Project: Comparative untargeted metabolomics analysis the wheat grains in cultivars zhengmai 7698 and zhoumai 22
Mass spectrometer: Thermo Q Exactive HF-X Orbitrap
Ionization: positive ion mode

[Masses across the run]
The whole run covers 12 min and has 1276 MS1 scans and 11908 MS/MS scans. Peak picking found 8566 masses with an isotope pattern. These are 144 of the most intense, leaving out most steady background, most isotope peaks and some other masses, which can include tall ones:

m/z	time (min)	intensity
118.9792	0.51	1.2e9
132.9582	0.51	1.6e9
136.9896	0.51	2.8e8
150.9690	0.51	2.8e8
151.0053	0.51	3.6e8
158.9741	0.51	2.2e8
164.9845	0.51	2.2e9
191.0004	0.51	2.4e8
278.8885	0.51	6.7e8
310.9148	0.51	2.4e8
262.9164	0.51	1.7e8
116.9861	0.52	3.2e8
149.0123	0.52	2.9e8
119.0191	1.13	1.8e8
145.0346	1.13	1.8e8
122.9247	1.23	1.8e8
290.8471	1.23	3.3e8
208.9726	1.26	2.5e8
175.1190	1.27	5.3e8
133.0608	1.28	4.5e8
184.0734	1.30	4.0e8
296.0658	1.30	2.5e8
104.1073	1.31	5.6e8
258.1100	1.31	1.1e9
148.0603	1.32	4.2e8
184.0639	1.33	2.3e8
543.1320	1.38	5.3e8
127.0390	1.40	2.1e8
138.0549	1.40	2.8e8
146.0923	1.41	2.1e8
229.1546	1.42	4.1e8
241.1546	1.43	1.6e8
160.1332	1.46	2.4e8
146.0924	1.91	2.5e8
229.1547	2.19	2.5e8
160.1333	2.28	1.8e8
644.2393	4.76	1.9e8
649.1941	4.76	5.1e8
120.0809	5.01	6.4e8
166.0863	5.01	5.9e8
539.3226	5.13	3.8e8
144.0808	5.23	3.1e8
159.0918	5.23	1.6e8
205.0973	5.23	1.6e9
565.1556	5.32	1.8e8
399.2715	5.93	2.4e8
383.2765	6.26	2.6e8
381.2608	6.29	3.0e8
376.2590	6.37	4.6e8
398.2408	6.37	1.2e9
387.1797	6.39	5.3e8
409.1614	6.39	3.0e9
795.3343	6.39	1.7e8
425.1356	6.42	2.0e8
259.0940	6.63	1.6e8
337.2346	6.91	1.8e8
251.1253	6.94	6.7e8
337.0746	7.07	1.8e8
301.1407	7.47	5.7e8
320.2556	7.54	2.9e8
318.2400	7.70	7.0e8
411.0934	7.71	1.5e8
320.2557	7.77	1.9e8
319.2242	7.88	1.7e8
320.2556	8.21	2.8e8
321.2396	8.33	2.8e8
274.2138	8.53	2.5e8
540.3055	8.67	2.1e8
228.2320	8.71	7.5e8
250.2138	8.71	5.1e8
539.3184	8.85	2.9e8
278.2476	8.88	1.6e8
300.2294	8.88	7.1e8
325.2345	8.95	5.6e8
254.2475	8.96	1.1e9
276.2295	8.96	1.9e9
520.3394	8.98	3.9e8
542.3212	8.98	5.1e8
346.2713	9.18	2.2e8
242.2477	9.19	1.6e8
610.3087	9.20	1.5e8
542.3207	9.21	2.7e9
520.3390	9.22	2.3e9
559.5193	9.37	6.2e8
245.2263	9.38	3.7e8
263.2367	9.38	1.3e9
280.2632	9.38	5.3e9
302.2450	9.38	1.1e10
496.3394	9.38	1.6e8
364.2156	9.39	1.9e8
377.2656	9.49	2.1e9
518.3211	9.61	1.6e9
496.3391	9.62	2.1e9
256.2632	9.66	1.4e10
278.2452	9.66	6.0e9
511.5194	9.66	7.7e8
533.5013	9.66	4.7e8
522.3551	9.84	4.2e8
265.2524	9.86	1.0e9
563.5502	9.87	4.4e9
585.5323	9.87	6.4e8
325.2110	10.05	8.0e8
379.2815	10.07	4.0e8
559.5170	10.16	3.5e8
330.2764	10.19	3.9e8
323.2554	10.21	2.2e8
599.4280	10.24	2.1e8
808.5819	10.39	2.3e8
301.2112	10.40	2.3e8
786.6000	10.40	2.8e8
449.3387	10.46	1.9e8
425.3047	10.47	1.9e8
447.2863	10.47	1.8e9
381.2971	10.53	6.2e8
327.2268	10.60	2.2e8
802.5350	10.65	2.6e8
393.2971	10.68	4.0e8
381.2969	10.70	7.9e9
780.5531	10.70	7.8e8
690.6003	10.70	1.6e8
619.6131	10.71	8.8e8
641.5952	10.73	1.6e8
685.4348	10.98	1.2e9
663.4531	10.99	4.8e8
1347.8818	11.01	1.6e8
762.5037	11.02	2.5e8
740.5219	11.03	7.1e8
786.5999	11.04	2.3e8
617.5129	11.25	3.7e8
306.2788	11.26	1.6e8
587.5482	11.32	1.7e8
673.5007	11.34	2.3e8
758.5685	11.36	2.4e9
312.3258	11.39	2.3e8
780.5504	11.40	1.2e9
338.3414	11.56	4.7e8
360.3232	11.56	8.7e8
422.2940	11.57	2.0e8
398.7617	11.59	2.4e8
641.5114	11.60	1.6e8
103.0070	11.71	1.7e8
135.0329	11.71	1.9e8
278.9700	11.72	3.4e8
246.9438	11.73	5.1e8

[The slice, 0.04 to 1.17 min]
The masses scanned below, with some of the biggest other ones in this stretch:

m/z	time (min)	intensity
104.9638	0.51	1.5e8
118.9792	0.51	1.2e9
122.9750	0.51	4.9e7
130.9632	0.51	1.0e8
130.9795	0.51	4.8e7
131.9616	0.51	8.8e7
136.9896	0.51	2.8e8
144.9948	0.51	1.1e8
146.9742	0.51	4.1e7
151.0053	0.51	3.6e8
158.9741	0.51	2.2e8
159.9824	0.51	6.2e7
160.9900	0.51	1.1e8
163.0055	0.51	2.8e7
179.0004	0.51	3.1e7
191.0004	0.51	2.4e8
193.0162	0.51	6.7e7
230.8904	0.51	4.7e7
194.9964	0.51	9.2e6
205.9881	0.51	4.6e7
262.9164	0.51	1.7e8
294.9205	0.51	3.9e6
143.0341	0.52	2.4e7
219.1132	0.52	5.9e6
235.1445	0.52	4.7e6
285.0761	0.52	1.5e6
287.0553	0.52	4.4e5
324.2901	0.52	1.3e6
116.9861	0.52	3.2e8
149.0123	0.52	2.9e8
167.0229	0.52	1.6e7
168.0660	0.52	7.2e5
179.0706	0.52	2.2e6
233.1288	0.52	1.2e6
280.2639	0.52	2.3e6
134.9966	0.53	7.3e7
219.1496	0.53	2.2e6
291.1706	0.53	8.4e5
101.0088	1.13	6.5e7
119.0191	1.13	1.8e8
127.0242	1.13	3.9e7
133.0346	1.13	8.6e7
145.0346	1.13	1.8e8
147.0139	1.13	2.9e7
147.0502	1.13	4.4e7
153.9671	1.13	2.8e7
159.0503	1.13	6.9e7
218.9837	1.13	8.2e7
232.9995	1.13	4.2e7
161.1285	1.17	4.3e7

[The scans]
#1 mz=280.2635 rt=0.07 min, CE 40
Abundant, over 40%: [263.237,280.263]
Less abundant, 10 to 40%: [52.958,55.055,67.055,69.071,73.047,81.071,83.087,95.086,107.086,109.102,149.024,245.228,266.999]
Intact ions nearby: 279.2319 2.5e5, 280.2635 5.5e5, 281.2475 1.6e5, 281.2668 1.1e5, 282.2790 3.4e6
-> Composition C18H34NO+; not identified further.
Fragment ions: m/z 55.055 C4H7+ | m/z 67.055 C5H7+ | m/z 69.071 C5H9+ | m/z 81.071 C6H9+ | m/z 83.087 C6H11+ | m/z 95.086 C7H11+ | m/z 107.086 C8H11+ | m/z 109.102 C8H13+ | m/z 245.228 C18H29+ (H2O + NH3 lost) | m/z 263.237 C18H31O+ (NH3 lost) | m/z 280.263 C18H34NO+ (precursor)

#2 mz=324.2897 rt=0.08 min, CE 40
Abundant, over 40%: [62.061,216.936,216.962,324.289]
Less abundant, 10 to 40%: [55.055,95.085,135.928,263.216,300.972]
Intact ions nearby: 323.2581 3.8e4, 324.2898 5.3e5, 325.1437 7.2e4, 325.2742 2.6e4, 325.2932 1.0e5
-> [M+H]+ of NAE 18:2, C20H37NO2 (rule-based lipid annotation). Double-bond position and branching are not determined.
Fragment ions: m/z 55.055 C4H7+ | m/z 62.061 C2H8NO+ | m/z 95.085 C7H11+ | m/z 324.289 C20H38NO2+ (precursor)

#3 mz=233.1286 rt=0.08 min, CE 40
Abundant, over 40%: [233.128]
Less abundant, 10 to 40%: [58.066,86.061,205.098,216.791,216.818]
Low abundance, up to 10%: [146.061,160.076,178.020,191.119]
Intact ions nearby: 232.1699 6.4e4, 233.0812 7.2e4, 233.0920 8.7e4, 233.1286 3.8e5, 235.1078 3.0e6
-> Composition C13H17N2O2+; not identified further. A better scan would help confirm this. The spectrum may be mixed.
Fragment ions: m/z 58.066 C3H8N+ | m/z 86.061 C4H8NO+ | m/z 146.061 C9H8NO+ (C4H9NO lost) | m/z 160.076 C10H10NO+ (C3H7NO lost) | m/z 191.119 C11H15N2O+ (C2H2O lost) | m/z 205.098 C11H13N2O2+ (C2H4 lost) | m/z 233.128 C13H17N2O2+ (precursor)

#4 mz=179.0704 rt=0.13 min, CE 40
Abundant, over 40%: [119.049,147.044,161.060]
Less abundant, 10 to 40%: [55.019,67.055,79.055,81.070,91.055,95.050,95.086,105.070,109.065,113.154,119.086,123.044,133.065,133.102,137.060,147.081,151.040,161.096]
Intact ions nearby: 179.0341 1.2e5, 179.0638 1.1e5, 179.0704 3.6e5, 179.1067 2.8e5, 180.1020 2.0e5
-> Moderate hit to Coniferyl aldehyde, COc1cc(C=CC=O)ccc1O; C10H10O3 as [M+H]+. The formula is firmer than the structure.
Fragment ions: m/z 55.019 C3H3O+ | m/z 67.055 C5H7+ | m/z 79.055 C6H7+ | m/z 91.055 C7H7+ (C3H4O3 lost) | m/z 95.050 C6H7O+ (C4H4O2 lost) | m/z 95.086 C7H11+ (C3O3 lost) | m/z 105.070 C8H9+ (C2H2O3 lost) | m/z 109.065 C7H9O+ (C3H2O2 lost) | m/z 119.049 C8H7O+ (C2H4O2 lost) | m/z 123.044 C7H7O2+ (C3H4O lost) | m/z 133.065 C9H9O+ (CH2O2 lost) | m/z 137.060 C8H9O2+ (C2H2O lost) | m/z 147.044 C9H7O2+ (CH4O lost) | m/z 151.040 C8H7O3+ (C2H4 lost) | m/z 161.060 C10H9O2+ (H2O lost)

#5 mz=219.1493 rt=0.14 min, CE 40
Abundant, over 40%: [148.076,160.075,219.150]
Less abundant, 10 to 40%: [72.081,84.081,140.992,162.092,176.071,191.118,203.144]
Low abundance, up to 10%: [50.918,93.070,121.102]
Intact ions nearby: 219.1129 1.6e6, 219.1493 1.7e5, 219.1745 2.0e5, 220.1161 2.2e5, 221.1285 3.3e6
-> C13H19N2O+; most likely C13H18N2O as [M+H]+. No structure assigned.
Candidates for C13H18N2O [M+H]+, with the chance of each: CCN1CC2CC(C1)c1cccc(=O)n1C2: 0.10 | something else: 0.90
Fragment ions: m/z 72.081 C4H10N+ | m/z 84.081 C5H10N+ | m/z 93.070 C7H9+ | m/z 121.102 C9H13+ (C4H6N2O lost) | m/z 148.076 C9H10NO+ (C4H9N lost) | m/z 162.092 C10H12NO+ (C3H7N lost) | m/z 191.118 C11H15N2O+ (C2H4 lost) | m/z 219.150 C13H19N2O+ (precursor)

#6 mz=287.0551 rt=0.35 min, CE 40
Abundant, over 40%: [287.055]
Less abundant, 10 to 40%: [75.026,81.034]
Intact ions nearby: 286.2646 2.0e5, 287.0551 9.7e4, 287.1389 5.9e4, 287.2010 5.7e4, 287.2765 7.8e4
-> Tentative composition C15H11O6+. A better scan would help confirm this. The spectrum may be mixed.
Fragment ions: m/z 81.034 C5H5O+ | m/z 287.055 C15H11O6+ (precursor)

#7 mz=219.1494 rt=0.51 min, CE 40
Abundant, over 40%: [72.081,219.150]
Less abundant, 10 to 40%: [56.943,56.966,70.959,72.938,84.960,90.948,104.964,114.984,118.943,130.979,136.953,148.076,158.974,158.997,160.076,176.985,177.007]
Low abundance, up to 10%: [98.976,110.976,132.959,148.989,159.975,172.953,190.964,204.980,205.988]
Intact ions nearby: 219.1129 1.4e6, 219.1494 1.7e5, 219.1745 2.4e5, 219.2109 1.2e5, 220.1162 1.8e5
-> Composition C13H19N2O+; not identified further. A better scan would help confirm this. The spectrum may be mixed.

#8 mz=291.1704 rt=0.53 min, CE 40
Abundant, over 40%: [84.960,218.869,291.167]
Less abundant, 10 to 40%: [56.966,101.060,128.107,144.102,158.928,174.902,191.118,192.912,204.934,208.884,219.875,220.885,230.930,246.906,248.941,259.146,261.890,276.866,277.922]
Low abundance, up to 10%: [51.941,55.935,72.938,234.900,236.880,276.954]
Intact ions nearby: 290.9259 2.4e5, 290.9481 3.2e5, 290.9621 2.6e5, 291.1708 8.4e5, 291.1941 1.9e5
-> Fragments with one fitting formula: 101.060 C5H9O2+. The spectrum may be mixed.

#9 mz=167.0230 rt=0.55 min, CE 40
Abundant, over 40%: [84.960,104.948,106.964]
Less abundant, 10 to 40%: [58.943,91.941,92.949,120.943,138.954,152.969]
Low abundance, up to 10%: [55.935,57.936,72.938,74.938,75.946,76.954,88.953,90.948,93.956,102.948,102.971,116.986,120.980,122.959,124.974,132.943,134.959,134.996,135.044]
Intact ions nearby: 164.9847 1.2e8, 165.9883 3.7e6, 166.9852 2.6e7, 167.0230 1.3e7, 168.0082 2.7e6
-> Likely inorganic or metal-containing ion. The spectrum may be mixed.

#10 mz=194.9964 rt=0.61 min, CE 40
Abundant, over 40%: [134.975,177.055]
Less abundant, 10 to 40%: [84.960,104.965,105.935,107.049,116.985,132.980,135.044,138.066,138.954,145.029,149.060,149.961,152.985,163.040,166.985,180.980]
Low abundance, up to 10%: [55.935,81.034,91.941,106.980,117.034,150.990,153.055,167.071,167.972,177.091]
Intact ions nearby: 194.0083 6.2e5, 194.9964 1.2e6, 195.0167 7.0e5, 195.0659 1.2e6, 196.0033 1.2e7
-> Neutral losses: C2H4O2 to 134.975. The spectrum may be mixed.

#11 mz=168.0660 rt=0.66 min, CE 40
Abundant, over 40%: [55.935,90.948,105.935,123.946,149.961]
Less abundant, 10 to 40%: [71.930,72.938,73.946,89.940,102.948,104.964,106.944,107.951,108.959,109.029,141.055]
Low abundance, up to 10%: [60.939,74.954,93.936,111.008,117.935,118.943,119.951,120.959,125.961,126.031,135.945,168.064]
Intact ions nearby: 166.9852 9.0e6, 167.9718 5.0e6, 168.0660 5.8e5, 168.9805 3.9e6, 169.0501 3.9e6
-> Neutral losses: HCN to 141.055. Fragments with one fitting formula: 111.008 C5H3O3+, 109.029 C6H5O2+. The spectrum may be mixed.

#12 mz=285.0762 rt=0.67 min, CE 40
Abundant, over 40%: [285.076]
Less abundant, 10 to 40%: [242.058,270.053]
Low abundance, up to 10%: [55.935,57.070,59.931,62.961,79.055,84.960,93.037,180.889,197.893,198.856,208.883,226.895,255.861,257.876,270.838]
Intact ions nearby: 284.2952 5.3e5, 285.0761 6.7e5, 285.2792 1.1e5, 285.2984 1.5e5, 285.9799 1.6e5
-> [M+H]+ of C16H12O5; a weak lead is Genkwanin, COc1cc(O)c2c(=O)cc(-c3ccc(O)cc3)oc2c1 or something close to it. The spectrum may be mixed.

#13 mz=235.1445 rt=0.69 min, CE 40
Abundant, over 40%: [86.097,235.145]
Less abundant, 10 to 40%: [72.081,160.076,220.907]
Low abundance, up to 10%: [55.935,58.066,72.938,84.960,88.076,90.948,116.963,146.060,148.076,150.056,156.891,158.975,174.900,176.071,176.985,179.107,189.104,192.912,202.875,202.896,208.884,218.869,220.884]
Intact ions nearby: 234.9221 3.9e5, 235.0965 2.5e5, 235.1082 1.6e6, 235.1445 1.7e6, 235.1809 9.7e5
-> [M+H]+ of C13H18N2O2; a weak lead is CC(O)CNCCc1c[nH]c2ccc(O)cc12 or something close to it. This spectrum alone may not be enough to confirm it. The spectrum may be mixed.
Candidates for C13H18N2O2 [M+H]+, with the chance of each: CC(O)CNCCc1c[nH]c2ccc(O)cc12: 0.38 | CC(CO)NCCc1c[nH]c2ccc(O)cc12: 0.03 | something else: 0.59
Fragment ions: m/z 58.066 C3H8N+ | m/z 72.081 C4H10N+ | m/z 86.097 C5H12N+ | m/z 88.076 C4H10NO+ | m/z 146.060 C9H8NO+ (C4H11NO lost) | m/z 148.076 C9H10NO+ (C4H9NO lost) | m/z 160.076 C10H10NO+ (C3H9NO lost) | m/z 176.071 C10H10NO2+ (C3H9N lost) | m/z 189.104 C11H13N2O+ (C2H6O lost) | m/z 235.145 C13H19N2O2+ (precursor)

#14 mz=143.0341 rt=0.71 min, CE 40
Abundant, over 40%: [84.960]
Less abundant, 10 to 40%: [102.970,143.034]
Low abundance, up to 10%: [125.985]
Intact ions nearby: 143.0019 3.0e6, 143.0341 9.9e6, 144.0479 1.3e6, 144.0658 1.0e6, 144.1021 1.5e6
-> Tentative composition C6H7O4+. Some main peaks are unassigned, so the spectrum may be mixed.

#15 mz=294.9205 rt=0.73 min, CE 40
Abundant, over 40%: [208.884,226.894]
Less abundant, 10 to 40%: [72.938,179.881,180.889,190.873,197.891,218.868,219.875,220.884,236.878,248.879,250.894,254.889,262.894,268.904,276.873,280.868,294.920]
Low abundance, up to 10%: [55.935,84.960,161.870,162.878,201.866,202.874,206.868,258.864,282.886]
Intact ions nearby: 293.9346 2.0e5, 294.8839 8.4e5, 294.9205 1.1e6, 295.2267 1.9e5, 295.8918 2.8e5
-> Likely inorganic or metal-containing ion. The spectrum may be mixed.

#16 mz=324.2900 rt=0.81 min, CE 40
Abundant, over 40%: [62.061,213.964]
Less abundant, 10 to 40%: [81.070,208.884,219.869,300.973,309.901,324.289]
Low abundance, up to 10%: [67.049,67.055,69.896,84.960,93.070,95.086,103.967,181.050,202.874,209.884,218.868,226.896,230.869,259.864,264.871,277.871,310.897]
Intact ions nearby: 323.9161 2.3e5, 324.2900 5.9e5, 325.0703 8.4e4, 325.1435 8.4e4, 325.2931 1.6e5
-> N-acylethanolamine; NAE 18:2; C20H37NO2; [M+H]+.
Fragment ions: m/z 62.061 C2H8NO+ | m/z 67.055 C5H7+ | m/z 81.070 C6H9+ | m/z 93.070 C7H9+ | m/z 95.086 C7H11+ | m/z 324.289 C20H38NO2+ (precursor)

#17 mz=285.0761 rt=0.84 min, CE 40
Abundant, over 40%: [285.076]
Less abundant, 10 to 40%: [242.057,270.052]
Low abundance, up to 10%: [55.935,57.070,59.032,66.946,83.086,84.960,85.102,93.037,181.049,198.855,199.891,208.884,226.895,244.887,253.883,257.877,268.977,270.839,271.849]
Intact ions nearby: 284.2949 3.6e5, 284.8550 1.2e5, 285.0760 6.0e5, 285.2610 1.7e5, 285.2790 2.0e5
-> [M+H]+ of C16H12O5; a weak lead is Genkwanin, COc1cc(O)c2c(=O)cc(-c3ccc(O)cc3)oc2c1 or something close to it.

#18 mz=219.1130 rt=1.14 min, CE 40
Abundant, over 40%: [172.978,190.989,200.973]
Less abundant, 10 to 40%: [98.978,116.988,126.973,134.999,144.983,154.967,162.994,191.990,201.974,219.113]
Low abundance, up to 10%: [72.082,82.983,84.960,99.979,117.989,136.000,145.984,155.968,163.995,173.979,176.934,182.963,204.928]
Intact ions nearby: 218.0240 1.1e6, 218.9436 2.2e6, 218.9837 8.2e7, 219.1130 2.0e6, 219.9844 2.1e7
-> Tentative composition C12H15N2O2+. A better scan would help confirm this. The spectrum may be mixed.

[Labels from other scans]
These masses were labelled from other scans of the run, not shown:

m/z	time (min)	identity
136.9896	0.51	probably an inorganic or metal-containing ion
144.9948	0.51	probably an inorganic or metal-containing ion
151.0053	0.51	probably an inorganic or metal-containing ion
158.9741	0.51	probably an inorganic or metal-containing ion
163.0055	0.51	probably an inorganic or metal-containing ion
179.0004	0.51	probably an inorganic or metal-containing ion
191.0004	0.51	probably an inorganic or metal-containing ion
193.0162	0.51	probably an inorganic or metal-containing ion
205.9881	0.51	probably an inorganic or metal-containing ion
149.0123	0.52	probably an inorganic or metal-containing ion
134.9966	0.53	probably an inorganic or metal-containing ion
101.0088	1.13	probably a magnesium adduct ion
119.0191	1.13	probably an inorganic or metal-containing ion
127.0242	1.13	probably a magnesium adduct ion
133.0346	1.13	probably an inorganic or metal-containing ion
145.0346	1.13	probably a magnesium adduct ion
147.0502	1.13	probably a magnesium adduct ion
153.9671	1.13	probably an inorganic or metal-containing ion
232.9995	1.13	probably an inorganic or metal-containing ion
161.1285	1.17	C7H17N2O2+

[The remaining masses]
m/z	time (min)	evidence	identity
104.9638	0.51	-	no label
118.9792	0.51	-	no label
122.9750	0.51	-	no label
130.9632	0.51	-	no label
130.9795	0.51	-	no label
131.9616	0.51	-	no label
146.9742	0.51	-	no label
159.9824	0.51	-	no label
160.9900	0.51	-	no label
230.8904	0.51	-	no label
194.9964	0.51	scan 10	no label
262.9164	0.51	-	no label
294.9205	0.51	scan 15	probably an inorganic or metal-containing ion
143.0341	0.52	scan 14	tentatively C6H7O4+ (the spectrum may be mixed)
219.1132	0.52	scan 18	tentatively C12H15N2O2+ (the spectrum may be mixed)
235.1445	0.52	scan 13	tentatively CC(O)CNCCc1c[nH]c2ccc(O)cc12 or an isomer, C13H18N2O2 [M+H]+ (the spectrum may be mixed)
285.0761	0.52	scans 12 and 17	tentatively Genkwanin or an isomer, C16H12O5 [M+H]+ (the spectrum may be mixed)
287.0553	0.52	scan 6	tentatively C15H11O6+ (the spectrum may be mixed)
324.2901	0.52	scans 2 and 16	NAE 18:2, C20H37NO2 [M+H]+
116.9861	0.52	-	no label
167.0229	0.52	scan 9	probably an inorganic or metal-containing ion
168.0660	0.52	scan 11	no label
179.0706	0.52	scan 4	tentatively Coniferyl aldehyde or an isomer, C10H10O3 [M+H]+
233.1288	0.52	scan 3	probably C13H17N2O2+ (the spectrum may be mixed)
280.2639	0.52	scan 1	C18H34NO+
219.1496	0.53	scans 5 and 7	probably C13H18N2O [M+H]+
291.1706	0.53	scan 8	no label
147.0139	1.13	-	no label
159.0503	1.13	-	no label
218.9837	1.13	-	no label